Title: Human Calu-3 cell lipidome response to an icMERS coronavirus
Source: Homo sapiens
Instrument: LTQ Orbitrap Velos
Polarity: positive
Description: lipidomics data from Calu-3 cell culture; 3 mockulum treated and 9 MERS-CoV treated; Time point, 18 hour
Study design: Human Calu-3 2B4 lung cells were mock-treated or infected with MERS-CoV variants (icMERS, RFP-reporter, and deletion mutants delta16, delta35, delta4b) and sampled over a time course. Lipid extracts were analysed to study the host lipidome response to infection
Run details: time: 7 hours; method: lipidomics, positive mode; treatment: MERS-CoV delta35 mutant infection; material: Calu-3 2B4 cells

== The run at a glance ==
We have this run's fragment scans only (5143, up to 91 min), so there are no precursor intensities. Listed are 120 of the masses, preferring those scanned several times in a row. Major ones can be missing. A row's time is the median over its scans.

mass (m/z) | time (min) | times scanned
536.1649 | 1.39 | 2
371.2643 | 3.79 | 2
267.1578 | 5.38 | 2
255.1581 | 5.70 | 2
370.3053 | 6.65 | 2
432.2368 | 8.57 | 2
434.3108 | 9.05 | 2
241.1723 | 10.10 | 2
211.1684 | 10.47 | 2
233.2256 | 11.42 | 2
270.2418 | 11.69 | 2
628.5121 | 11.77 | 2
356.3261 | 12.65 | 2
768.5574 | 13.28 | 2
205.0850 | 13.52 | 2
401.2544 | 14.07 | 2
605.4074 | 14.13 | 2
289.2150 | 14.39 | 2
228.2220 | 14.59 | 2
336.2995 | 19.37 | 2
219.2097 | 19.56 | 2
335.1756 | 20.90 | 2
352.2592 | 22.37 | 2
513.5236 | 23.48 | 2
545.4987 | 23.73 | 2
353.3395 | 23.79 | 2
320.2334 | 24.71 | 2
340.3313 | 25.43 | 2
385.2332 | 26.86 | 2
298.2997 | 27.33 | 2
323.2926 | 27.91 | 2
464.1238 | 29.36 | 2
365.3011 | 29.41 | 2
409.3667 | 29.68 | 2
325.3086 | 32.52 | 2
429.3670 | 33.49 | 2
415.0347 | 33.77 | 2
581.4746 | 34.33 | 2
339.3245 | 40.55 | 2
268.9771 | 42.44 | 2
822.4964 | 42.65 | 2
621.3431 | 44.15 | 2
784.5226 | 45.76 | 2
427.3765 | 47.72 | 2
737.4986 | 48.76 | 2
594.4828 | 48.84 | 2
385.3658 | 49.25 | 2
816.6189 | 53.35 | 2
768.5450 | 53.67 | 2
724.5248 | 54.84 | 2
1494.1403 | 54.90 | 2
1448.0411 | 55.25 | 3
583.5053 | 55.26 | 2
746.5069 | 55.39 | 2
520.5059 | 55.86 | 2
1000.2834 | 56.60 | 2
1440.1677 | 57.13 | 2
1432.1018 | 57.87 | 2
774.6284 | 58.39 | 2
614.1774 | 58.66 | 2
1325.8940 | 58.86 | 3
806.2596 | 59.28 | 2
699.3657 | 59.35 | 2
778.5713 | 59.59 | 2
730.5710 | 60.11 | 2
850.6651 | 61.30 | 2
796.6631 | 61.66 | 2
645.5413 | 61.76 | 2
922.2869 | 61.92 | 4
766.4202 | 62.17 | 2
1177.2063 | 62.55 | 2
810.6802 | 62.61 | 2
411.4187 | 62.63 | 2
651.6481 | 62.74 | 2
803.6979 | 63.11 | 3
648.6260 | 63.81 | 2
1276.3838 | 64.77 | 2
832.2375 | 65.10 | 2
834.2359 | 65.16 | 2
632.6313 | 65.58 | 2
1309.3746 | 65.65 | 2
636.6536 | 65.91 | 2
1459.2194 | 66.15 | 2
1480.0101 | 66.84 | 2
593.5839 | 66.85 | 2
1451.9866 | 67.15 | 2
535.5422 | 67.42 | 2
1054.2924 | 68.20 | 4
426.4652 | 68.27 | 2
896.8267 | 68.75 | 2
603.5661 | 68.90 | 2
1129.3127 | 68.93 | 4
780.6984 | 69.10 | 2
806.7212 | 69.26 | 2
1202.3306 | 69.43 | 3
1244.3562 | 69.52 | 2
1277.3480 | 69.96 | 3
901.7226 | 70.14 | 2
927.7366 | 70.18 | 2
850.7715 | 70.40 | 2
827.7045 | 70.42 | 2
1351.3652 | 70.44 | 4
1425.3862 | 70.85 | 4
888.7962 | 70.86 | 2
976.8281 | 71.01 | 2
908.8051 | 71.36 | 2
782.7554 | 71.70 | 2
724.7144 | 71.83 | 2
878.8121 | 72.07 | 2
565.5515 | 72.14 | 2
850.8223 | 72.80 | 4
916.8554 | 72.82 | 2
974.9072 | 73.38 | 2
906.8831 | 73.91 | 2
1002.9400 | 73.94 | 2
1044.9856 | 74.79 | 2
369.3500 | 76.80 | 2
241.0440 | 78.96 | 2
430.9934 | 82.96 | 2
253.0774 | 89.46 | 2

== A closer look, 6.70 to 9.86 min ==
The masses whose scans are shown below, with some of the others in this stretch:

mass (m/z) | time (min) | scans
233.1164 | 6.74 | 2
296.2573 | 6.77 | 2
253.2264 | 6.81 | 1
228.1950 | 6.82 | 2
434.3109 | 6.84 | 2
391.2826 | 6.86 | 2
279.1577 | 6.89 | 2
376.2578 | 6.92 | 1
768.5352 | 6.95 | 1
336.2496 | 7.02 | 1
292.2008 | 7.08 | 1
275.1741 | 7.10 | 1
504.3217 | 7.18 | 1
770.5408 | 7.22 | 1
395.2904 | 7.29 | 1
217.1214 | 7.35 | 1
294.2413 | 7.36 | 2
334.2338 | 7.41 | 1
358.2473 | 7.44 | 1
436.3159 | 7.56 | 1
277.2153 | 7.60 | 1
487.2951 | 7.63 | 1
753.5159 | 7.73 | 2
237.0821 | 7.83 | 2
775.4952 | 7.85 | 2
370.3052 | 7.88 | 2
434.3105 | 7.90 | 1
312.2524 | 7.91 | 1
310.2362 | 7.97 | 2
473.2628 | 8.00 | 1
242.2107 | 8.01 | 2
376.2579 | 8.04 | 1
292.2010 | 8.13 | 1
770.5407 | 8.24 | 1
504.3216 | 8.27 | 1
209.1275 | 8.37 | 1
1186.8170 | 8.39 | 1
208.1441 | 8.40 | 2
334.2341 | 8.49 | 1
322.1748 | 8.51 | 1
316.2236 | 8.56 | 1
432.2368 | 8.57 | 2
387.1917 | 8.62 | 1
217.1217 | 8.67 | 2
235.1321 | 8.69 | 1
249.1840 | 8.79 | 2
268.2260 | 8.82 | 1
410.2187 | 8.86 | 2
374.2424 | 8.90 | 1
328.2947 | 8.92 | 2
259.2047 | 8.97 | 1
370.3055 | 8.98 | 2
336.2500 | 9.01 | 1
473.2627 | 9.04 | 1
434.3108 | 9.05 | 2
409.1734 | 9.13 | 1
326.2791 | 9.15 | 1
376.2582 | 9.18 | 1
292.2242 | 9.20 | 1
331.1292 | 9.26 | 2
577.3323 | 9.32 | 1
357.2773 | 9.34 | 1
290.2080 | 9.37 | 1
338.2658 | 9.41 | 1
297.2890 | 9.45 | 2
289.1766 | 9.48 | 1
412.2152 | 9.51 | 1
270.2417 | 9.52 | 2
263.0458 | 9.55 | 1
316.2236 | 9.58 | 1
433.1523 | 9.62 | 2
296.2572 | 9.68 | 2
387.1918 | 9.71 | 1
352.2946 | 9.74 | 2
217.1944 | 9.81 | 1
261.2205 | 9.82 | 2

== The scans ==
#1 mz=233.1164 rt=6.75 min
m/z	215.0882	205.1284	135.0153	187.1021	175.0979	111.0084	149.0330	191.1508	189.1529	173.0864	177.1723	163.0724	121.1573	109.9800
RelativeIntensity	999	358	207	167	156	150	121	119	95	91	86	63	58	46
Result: The ion is C14H17O3+. This scan alone may not settle the call. Some main peaks are unassigned, so the spectrum may be mixed.

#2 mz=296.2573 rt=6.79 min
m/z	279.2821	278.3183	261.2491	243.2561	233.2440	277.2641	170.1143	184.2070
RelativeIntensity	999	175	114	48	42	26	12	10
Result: Ion formula probably C18H34NO2+. This scan alone may not settle the call. Some main peaks are unassigned, so the spectrum may be mixed.

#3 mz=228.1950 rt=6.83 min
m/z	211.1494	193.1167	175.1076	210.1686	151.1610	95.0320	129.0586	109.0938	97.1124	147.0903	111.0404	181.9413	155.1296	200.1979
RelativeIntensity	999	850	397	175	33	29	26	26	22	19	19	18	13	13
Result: Ion formula probably C13H26NO2+. This scan alone may not settle the call. Some main peaks are unassigned, so the spectrum may be mixed.

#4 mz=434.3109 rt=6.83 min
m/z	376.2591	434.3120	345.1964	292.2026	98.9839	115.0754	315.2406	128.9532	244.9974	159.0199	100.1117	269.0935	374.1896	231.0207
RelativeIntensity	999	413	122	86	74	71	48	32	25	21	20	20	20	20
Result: Ion formula probably C23H40N5O3+. This scan alone may not settle the call. Confidence 0.72.
Fragment ions: 434.3120: precursor; 376.2591: C21H34N3O3+; 292.2026: C16H26N3O2+; 115.0754: C6H11O2+

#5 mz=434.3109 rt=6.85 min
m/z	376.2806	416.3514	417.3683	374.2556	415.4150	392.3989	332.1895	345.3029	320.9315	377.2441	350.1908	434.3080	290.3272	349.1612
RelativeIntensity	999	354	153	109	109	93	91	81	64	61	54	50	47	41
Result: Ion formula probably C23H40N5O3+. This scan alone may not settle the call.

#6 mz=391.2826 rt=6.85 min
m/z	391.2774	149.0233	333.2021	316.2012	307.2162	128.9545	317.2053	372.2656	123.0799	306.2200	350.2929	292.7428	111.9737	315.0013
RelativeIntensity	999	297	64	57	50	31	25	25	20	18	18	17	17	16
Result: Tentative formulas, best first: C24H39O4+, score 0.20.

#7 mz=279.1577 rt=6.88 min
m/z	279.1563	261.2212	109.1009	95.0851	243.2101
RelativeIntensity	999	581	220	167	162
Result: Ion formula probably C16H23O4+.

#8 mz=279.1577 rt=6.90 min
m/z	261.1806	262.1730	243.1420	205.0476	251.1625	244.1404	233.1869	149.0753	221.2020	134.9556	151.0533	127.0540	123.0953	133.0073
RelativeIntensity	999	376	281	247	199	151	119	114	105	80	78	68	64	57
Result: Ion formula probably C16H23O4+. Some main peaks are unassigned, so the spectrum may be mixed.

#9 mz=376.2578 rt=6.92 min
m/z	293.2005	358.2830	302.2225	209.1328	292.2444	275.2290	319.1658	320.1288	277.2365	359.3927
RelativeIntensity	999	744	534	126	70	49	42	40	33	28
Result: Likely CC(C)(C)C(=O)Nc1cc(NC(=O)C(C)(C)C)cc(NC(=O)C(C)(C)C)c1 (C21H33N3O3, [M+H]+). This scan alone may not settle the call. Confidence 0.72.
Chance of each structure for C21H33N3O3 [M+H]+: CC(C)(C)C(=O)Nc1cc(NC(=O)C(C)(C)C)cc(NC(=O)C(C)(C)C)c1: 72%; none of these: 28%
Fragment ions: 302.2225: C18H28N3O+; 293.2005: C20H25N2+

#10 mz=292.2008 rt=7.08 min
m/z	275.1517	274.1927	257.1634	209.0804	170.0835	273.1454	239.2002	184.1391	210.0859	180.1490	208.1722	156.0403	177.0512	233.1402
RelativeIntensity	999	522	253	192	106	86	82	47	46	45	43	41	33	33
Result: Ion formula probably C16H26N3O2+. This scan alone may not settle the call. Some main peaks are unassigned, so the spectrum may be mixed.

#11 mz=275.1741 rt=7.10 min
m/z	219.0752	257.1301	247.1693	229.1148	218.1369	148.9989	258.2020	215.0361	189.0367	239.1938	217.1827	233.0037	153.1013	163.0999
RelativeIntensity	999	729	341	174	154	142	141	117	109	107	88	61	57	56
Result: Ion formula probably C16H23N2O2+. This scan alone may not settle the call. Some main peaks are unassigned, so the spectrum may be mixed.

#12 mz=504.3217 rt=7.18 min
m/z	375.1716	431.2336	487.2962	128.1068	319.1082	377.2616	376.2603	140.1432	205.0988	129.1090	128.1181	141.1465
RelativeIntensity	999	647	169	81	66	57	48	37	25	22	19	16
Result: Ion formula probably C29H47NO4P+. Confidence 0.59.
Chance of each structure for C29H43O4P [M+NH4]+: CC(C)(C)c1cc2c(c(C(C)(C)C)c1)OP(=O)(O)Oc1c(cc(C(C)(C)C)cc1C(C)(C)C)C2: 47%; none of these: 53%
Fragment ions: 487.2962: C29H44O4P+; 431.2336: C25H36O4P+; 376.2603: C19H39NO4P+; 375.1716: C21H28O4P+; 319.1082: C17H20O4P+

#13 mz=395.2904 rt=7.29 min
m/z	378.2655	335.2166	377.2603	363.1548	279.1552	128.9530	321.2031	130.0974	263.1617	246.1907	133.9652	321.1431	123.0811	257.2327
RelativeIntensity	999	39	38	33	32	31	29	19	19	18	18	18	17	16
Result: Ion formula probably C23H35N6+. This scan alone may not settle the call. Confidence 0.75.
Fragment ions: 378.2655: C23H32N5+

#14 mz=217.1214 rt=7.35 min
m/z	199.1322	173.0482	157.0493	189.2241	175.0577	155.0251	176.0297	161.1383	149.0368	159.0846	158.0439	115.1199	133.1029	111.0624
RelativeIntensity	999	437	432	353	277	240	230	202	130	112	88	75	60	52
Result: Ion formula probably C14H17O2+. This scan alone may not settle the call. Some main peaks are unassigned, so the spectrum may be mixed.

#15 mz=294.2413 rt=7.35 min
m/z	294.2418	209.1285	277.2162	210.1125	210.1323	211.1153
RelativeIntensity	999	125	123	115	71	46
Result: Ion formula probably C18H32NO2+.

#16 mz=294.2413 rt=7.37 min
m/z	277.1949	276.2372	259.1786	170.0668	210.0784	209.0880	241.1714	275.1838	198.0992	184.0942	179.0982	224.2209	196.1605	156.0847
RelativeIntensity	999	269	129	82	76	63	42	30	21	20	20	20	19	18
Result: Ion formula probably C18H32NO2+. This scan alone may not settle the call. Some main peaks are unassigned, so the spectrum may be mixed.

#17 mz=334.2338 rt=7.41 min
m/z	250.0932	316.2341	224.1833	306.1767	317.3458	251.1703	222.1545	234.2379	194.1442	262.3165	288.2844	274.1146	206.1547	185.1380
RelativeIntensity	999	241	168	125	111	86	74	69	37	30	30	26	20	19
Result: The ion is C18H33NNaO3+. Another ion of the same compound would help confirm this. Some main peaks are unassigned, so the spectrum may be mixed.

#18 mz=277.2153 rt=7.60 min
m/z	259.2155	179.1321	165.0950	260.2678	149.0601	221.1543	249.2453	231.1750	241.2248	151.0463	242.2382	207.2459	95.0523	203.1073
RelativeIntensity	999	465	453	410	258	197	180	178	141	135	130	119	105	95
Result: Ion formula probably C18H29O2+. Some main peaks are unassigned, so the spectrum may be mixed.

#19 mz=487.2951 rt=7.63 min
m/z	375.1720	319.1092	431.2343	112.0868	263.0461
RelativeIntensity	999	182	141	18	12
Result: [M+H]+ of C29H43O4P; best candidate, uncertain: CC(C)(C)c1cc2c(c(C(C)(C)C)c1)OP(=O)(O)Oc1c(cc(C(C)(C)C)cc1C(C)(C)C)C2. Confidence 0.53.
Chance of each structure for C29H43O4P [M+H]+: CC(C)(C)c1cc2c(c(C(C)(C)C)c1)OP(=O)(O)Oc1c(cc(C(C)(C)C)cc1C(C)(C)C)C2: 53%; CC(C)(C)c1ccc2c(C(C)(C)C)c1Cc1c(C(C)(C)C)ccc(c1C(C)(C)C)OP(=O)(O)O2: 4%; COP1(=O)Oc2c(cc(C(C)(C)C)cc2C(C)(C)C)-c2cc(C(C)(C)C)cc(C(C)(C)C)c2O1: 4%; CC(C)(C)c1cc2c(c(C(C)(C)C)c1)Cc1c(cc(C(C)(C)C)cc1C(C)(C)C)OP(=O)(O)O2: 4%; none of these: 35%
Fragment ions: 431.2343: C25H36O4P+; 375.1720: C21H28O4P+; 319.1092: C17H20O4P+

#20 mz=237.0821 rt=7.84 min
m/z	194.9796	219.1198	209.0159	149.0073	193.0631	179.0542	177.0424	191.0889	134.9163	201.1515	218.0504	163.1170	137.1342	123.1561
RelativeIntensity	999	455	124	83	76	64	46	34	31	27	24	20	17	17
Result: Likely inorganic or metal-containing ion. This scan alone may not settle the call. Confidence 0.70.

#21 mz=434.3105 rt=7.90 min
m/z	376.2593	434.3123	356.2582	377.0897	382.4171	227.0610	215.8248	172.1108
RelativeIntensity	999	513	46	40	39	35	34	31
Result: Unassigned.

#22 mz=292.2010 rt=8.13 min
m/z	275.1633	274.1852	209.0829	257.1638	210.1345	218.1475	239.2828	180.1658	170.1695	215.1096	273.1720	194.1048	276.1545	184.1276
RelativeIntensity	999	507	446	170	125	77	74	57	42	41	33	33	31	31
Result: The ion is C16H26N3O2+. This scan alone may not settle the call.

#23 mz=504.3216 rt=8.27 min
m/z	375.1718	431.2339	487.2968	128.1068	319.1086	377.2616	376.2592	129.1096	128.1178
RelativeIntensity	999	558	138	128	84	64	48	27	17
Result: Ion formula probably C29H47NO4P+. Confidence 0.59.
Chance of each structure for C29H43O4P [M+NH4]+: CC(C)(C)c1cc2c(c(C(C)(C)C)c1)OP(=O)(O)Oc1c(cc(C(C)(C)C)cc1C(C)(C)C)C2: 47%; none of these: 53%
Fragment ions: 487.2968: C29H44O4P+; 431.2339: C25H36O4P+; 375.1718: C21H28O4P+; 319.1086: C17H20O4P+

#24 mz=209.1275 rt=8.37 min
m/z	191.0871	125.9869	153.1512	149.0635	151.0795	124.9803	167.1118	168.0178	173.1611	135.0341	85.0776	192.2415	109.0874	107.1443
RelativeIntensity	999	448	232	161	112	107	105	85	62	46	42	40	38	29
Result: Ion formula probably C11H17N2O2+. Some main peaks are unassigned, so the spectrum may be mixed.

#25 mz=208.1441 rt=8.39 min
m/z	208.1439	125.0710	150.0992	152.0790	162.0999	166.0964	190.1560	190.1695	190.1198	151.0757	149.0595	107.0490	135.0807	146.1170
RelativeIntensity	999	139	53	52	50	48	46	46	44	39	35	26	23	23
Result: The ion is C11H18N3O+. This scan alone may not settle the call.

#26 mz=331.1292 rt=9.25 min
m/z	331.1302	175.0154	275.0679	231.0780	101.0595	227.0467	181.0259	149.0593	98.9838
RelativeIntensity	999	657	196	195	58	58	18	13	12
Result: Ion formula probably C15H24O6P+. Confidence 0.50.
Chance of each structure for C15H23O6P [M+H]+: CCCCOP(=O)(OCC1(CO)COC1)Oc1ccccc1 (in silico): 15%; none of these: 85%
Fragment ions: 331.1302: precursor; 275.0679: C11H16O6P+; 231.0780: C10H16O4P+; 227.0467: C10H12O4P+; 175.0154: C6H8O4P+; 101.0595: C5H9O2+

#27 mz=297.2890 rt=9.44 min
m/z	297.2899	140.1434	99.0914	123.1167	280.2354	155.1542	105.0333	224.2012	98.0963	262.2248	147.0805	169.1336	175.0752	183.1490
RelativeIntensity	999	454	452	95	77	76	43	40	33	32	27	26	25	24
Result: C18H37N2O+; most likely C18H36N2O as [M+H]+. No structure assigned. Confidence 0.85.
Chance of each structure for C18H36N2O [M+H]+: N-(2,2,6,6-tetramethylpiperidin-4-yl)nonanamide, CCCCCCCCC(=O)NC1CC(C)(C)NC(C)(C)C1: 16%; CC1(C)CC(OC2CC(C)(C)NC(C)(C)C2)CC(C)(C)N1: 14%; CC1(C)CCCC(C)(C)N1N1C(C)(C)CC(O)CC1(C)C: 10%; none of these: 60%
Fragment ions: 297.2899: precursor; 224.2012: C14H26NO+; 183.1490: C10H19N2O+; 169.1336: C9H17N2O+; 155.1542: C9H19N2+; 140.1434: C9H18N+; 123.1167: C9H15+; 99.0914: C5H11N2+; 98.0963: C6H12N+

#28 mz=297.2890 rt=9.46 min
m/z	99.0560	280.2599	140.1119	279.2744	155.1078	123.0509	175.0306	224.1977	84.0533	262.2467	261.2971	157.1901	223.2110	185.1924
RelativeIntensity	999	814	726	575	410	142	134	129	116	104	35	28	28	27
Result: C18H37N2O+; most likely C18H36N2O as [M+H]+. No structure assigned.

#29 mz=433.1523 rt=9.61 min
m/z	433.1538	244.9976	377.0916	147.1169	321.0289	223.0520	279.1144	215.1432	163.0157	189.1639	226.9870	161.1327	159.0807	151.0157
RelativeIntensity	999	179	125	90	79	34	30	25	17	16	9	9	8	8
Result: Tentative formulas, best first: C19H31O7P2+, score 0.40; C24H27NaO4P+, score 0.13. Precursor loses C4H8 to 377.0916. Low-mass fragments fit 161.1327 C12H17+, 147.1169 C11H15+.

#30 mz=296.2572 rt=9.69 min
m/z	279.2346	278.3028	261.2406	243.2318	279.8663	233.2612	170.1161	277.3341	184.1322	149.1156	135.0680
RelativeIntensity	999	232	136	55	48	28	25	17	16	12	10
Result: The ion is C18H34NO2+. This scan alone may not settle the call.

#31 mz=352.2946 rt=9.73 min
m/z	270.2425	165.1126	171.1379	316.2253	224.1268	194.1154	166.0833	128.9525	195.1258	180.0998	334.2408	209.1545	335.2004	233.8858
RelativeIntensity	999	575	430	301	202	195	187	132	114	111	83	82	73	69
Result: Ion formula probably C20H38N3O2+. This scan alone may not settle the call.

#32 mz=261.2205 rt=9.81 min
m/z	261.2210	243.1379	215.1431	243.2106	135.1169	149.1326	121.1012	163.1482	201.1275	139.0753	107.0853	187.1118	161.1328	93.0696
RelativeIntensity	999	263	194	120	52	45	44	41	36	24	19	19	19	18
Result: The ion is C18H29O+.

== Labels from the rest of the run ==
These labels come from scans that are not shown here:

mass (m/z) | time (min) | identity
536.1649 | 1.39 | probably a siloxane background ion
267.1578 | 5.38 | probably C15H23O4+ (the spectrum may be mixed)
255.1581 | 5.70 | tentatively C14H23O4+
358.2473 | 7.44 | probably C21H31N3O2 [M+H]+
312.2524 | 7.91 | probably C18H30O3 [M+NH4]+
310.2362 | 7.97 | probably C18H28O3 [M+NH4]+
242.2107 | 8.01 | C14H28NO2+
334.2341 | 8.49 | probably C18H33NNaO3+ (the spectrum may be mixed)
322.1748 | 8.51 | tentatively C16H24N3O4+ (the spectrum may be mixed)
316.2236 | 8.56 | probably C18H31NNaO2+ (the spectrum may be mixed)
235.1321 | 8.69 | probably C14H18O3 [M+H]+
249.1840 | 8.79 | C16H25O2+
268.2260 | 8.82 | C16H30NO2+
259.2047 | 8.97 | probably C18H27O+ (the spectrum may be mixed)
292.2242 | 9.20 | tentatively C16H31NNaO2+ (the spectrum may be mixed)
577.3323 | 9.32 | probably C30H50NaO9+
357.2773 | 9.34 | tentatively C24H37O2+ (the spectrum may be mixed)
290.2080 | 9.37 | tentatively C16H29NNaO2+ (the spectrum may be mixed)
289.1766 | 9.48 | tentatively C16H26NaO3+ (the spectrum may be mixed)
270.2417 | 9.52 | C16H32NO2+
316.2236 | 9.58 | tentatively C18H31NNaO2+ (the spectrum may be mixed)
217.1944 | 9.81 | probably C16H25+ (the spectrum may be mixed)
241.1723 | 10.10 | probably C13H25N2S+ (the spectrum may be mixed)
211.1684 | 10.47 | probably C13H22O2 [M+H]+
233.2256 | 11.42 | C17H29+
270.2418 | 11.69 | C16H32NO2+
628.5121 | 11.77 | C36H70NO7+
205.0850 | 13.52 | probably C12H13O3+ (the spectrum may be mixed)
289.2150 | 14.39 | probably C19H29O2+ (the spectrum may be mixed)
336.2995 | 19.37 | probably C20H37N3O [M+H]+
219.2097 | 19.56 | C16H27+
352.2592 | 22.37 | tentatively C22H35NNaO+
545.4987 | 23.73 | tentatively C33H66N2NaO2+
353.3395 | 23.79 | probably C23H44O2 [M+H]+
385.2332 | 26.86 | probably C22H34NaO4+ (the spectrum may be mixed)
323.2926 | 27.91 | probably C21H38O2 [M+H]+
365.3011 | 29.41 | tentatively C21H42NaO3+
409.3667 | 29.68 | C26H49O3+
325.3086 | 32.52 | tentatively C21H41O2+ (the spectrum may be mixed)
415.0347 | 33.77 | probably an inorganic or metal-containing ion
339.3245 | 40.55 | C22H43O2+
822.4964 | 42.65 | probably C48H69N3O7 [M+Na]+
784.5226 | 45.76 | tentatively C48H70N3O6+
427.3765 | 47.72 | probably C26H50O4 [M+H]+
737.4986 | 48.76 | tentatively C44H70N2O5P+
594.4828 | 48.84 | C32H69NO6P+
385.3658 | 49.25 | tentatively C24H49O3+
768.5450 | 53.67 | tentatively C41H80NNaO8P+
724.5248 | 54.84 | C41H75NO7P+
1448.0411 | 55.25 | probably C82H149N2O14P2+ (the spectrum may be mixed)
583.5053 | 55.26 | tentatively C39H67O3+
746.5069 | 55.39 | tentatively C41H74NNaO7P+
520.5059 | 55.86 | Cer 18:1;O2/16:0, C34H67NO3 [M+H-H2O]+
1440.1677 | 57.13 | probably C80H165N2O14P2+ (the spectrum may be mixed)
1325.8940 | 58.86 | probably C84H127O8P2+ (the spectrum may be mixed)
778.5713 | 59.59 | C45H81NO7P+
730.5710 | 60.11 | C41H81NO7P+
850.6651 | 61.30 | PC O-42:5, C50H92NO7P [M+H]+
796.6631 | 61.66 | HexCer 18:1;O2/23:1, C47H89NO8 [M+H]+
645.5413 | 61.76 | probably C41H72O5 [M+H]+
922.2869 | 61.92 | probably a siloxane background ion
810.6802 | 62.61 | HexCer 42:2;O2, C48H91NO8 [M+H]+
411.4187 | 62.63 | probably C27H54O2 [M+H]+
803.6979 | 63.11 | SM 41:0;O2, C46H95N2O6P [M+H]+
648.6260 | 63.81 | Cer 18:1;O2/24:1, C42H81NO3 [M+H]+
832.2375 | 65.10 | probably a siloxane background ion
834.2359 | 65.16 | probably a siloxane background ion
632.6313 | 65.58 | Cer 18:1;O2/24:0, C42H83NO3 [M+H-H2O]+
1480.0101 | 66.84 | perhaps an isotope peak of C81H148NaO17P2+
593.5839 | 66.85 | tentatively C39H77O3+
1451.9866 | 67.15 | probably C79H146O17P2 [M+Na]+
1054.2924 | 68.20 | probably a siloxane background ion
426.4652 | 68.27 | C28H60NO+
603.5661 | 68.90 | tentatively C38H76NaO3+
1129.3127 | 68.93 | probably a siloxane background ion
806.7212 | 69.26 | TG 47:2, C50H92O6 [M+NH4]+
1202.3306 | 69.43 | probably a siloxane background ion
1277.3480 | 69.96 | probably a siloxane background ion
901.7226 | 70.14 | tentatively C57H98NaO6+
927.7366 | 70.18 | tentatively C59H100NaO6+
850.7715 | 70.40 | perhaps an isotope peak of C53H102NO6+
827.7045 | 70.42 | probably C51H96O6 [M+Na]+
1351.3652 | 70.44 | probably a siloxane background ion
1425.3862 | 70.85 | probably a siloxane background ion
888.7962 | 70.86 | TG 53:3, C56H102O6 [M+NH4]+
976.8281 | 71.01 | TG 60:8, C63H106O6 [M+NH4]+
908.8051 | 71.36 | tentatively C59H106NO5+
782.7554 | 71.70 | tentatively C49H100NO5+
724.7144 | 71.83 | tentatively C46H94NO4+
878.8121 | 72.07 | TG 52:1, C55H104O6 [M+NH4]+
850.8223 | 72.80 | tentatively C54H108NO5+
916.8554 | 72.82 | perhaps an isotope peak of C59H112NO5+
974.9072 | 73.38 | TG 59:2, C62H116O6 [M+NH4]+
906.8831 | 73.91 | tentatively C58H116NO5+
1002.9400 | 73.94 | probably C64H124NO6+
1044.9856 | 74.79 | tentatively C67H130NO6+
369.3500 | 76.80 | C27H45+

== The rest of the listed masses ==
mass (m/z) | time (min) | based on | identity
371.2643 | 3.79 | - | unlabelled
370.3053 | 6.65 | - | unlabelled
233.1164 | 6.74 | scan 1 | probably C14H17O3+ (the spectrum may be mixed)
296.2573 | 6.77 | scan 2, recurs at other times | tentatively C18H34NO2+ (the spectrum may be mixed) (perhaps background, or a peak's tail)
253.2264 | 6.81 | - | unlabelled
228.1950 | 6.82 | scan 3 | tentatively C13H26NO2+ (the spectrum may be mixed)
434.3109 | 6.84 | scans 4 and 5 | tentatively C23H40N5O3+
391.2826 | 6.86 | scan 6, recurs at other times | unlabelled (perhaps background, or a peak's tail)
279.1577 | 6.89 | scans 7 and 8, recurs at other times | tentatively C16H23O4+ (perhaps background, or a peak's tail)
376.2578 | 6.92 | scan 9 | likely CC(C)(C)C(=O)Nc1cc(NC(=O)C(C)(C)C)cc(NC(=O)C(C)(C)C)c1, C21H33N3O3 [M+H]+, usually a lab contaminant
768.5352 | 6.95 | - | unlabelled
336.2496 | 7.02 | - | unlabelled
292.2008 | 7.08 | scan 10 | tentatively C16H26N3O2+ (the spectrum may be mixed)
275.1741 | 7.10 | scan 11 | tentatively C16H23N2O2+ (the spectrum may be mixed)
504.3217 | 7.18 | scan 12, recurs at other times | tentatively C29H47NO4P+ (perhaps background, or a peak's tail)
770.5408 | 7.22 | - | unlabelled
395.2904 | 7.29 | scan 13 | tentatively C23H35N6+
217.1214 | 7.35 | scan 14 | tentatively C14H17O2+ (the spectrum may be mixed)
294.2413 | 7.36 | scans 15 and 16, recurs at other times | tentatively C18H32NO2+ (perhaps background, or a peak's tail)
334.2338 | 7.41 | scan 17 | probably C18H33NNaO3+ (the spectrum may be mixed)
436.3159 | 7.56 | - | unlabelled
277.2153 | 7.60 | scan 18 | tentatively C18H29O2+ (the spectrum may be mixed)
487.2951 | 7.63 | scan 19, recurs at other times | tentatively CC(C)(C)c1cc2c(c(C(C)(C)C)c1)OP(=O)(O)Oc1c(cc(C(C)(C)C)cc1C(C)(C)C)C2, C29H43O4P [M+H]+, usually a lab contaminant (perhaps background, or a peak's tail)
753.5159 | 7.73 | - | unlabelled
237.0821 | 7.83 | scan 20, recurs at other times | probably an inorganic or metal-containing ion (perhaps background, or a peak's tail)
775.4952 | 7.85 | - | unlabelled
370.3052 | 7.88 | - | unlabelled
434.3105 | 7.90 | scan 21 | unlabelled
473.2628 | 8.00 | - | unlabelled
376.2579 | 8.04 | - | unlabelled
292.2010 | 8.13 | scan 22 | probably C16H26N3O2+
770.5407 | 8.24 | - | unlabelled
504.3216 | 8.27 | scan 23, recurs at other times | tentatively C29H47NO4P+ (perhaps background, or a peak's tail)
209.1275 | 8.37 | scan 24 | tentatively C11H17N2O2+ (the spectrum may be mixed)
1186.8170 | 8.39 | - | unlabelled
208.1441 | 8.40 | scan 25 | probably C11H18N3O+
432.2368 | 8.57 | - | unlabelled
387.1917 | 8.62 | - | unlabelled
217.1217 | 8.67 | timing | probably [M+H-H2O]+ of the molecule that gives 235.1321 (C14H18O3)
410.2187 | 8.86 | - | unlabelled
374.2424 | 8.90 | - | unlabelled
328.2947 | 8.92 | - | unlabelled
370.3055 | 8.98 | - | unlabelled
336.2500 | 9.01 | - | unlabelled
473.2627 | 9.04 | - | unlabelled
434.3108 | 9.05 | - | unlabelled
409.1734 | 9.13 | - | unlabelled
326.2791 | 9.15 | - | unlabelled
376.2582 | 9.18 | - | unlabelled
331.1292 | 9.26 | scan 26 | tentatively C15H24O6P+
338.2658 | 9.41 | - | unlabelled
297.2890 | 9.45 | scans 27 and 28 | probably C18H36N2O [M+H]+
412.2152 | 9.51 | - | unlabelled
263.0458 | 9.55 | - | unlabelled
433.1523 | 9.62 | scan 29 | unlabelled
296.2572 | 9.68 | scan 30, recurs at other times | probably C18H34NO2+ (perhaps background, or a peak's tail)
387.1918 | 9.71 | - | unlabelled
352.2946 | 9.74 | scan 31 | tentatively C20H38N3O2+
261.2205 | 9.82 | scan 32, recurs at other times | probably C18H29O+ (perhaps background, or a peak's tail)
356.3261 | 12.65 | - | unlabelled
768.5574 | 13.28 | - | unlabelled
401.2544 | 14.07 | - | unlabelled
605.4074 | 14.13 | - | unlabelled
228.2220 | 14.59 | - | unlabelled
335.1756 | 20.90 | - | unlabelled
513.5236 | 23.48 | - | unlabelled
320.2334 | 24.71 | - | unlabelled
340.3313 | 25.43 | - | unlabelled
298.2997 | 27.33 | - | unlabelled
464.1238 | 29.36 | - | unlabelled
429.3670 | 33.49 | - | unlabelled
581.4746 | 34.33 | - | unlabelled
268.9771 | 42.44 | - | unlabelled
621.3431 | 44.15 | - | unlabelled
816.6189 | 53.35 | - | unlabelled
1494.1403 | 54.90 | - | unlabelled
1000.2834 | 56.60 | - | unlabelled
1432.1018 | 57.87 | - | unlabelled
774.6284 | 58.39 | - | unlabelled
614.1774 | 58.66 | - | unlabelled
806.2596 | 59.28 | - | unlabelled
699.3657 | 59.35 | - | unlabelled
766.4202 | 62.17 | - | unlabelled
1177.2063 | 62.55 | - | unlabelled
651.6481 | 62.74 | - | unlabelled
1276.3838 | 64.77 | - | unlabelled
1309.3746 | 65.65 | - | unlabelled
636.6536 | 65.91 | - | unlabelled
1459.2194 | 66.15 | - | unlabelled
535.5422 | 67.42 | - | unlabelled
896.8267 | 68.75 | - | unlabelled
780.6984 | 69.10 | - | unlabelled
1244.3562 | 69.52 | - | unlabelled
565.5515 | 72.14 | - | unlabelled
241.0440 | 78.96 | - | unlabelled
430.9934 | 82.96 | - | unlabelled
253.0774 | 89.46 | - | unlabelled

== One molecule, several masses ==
- At 8.69 min, 2 masses probably come from one molecule, C14H18O3: 235.1321 [M+H]+ and 217.1217 [M+H-H2O]+.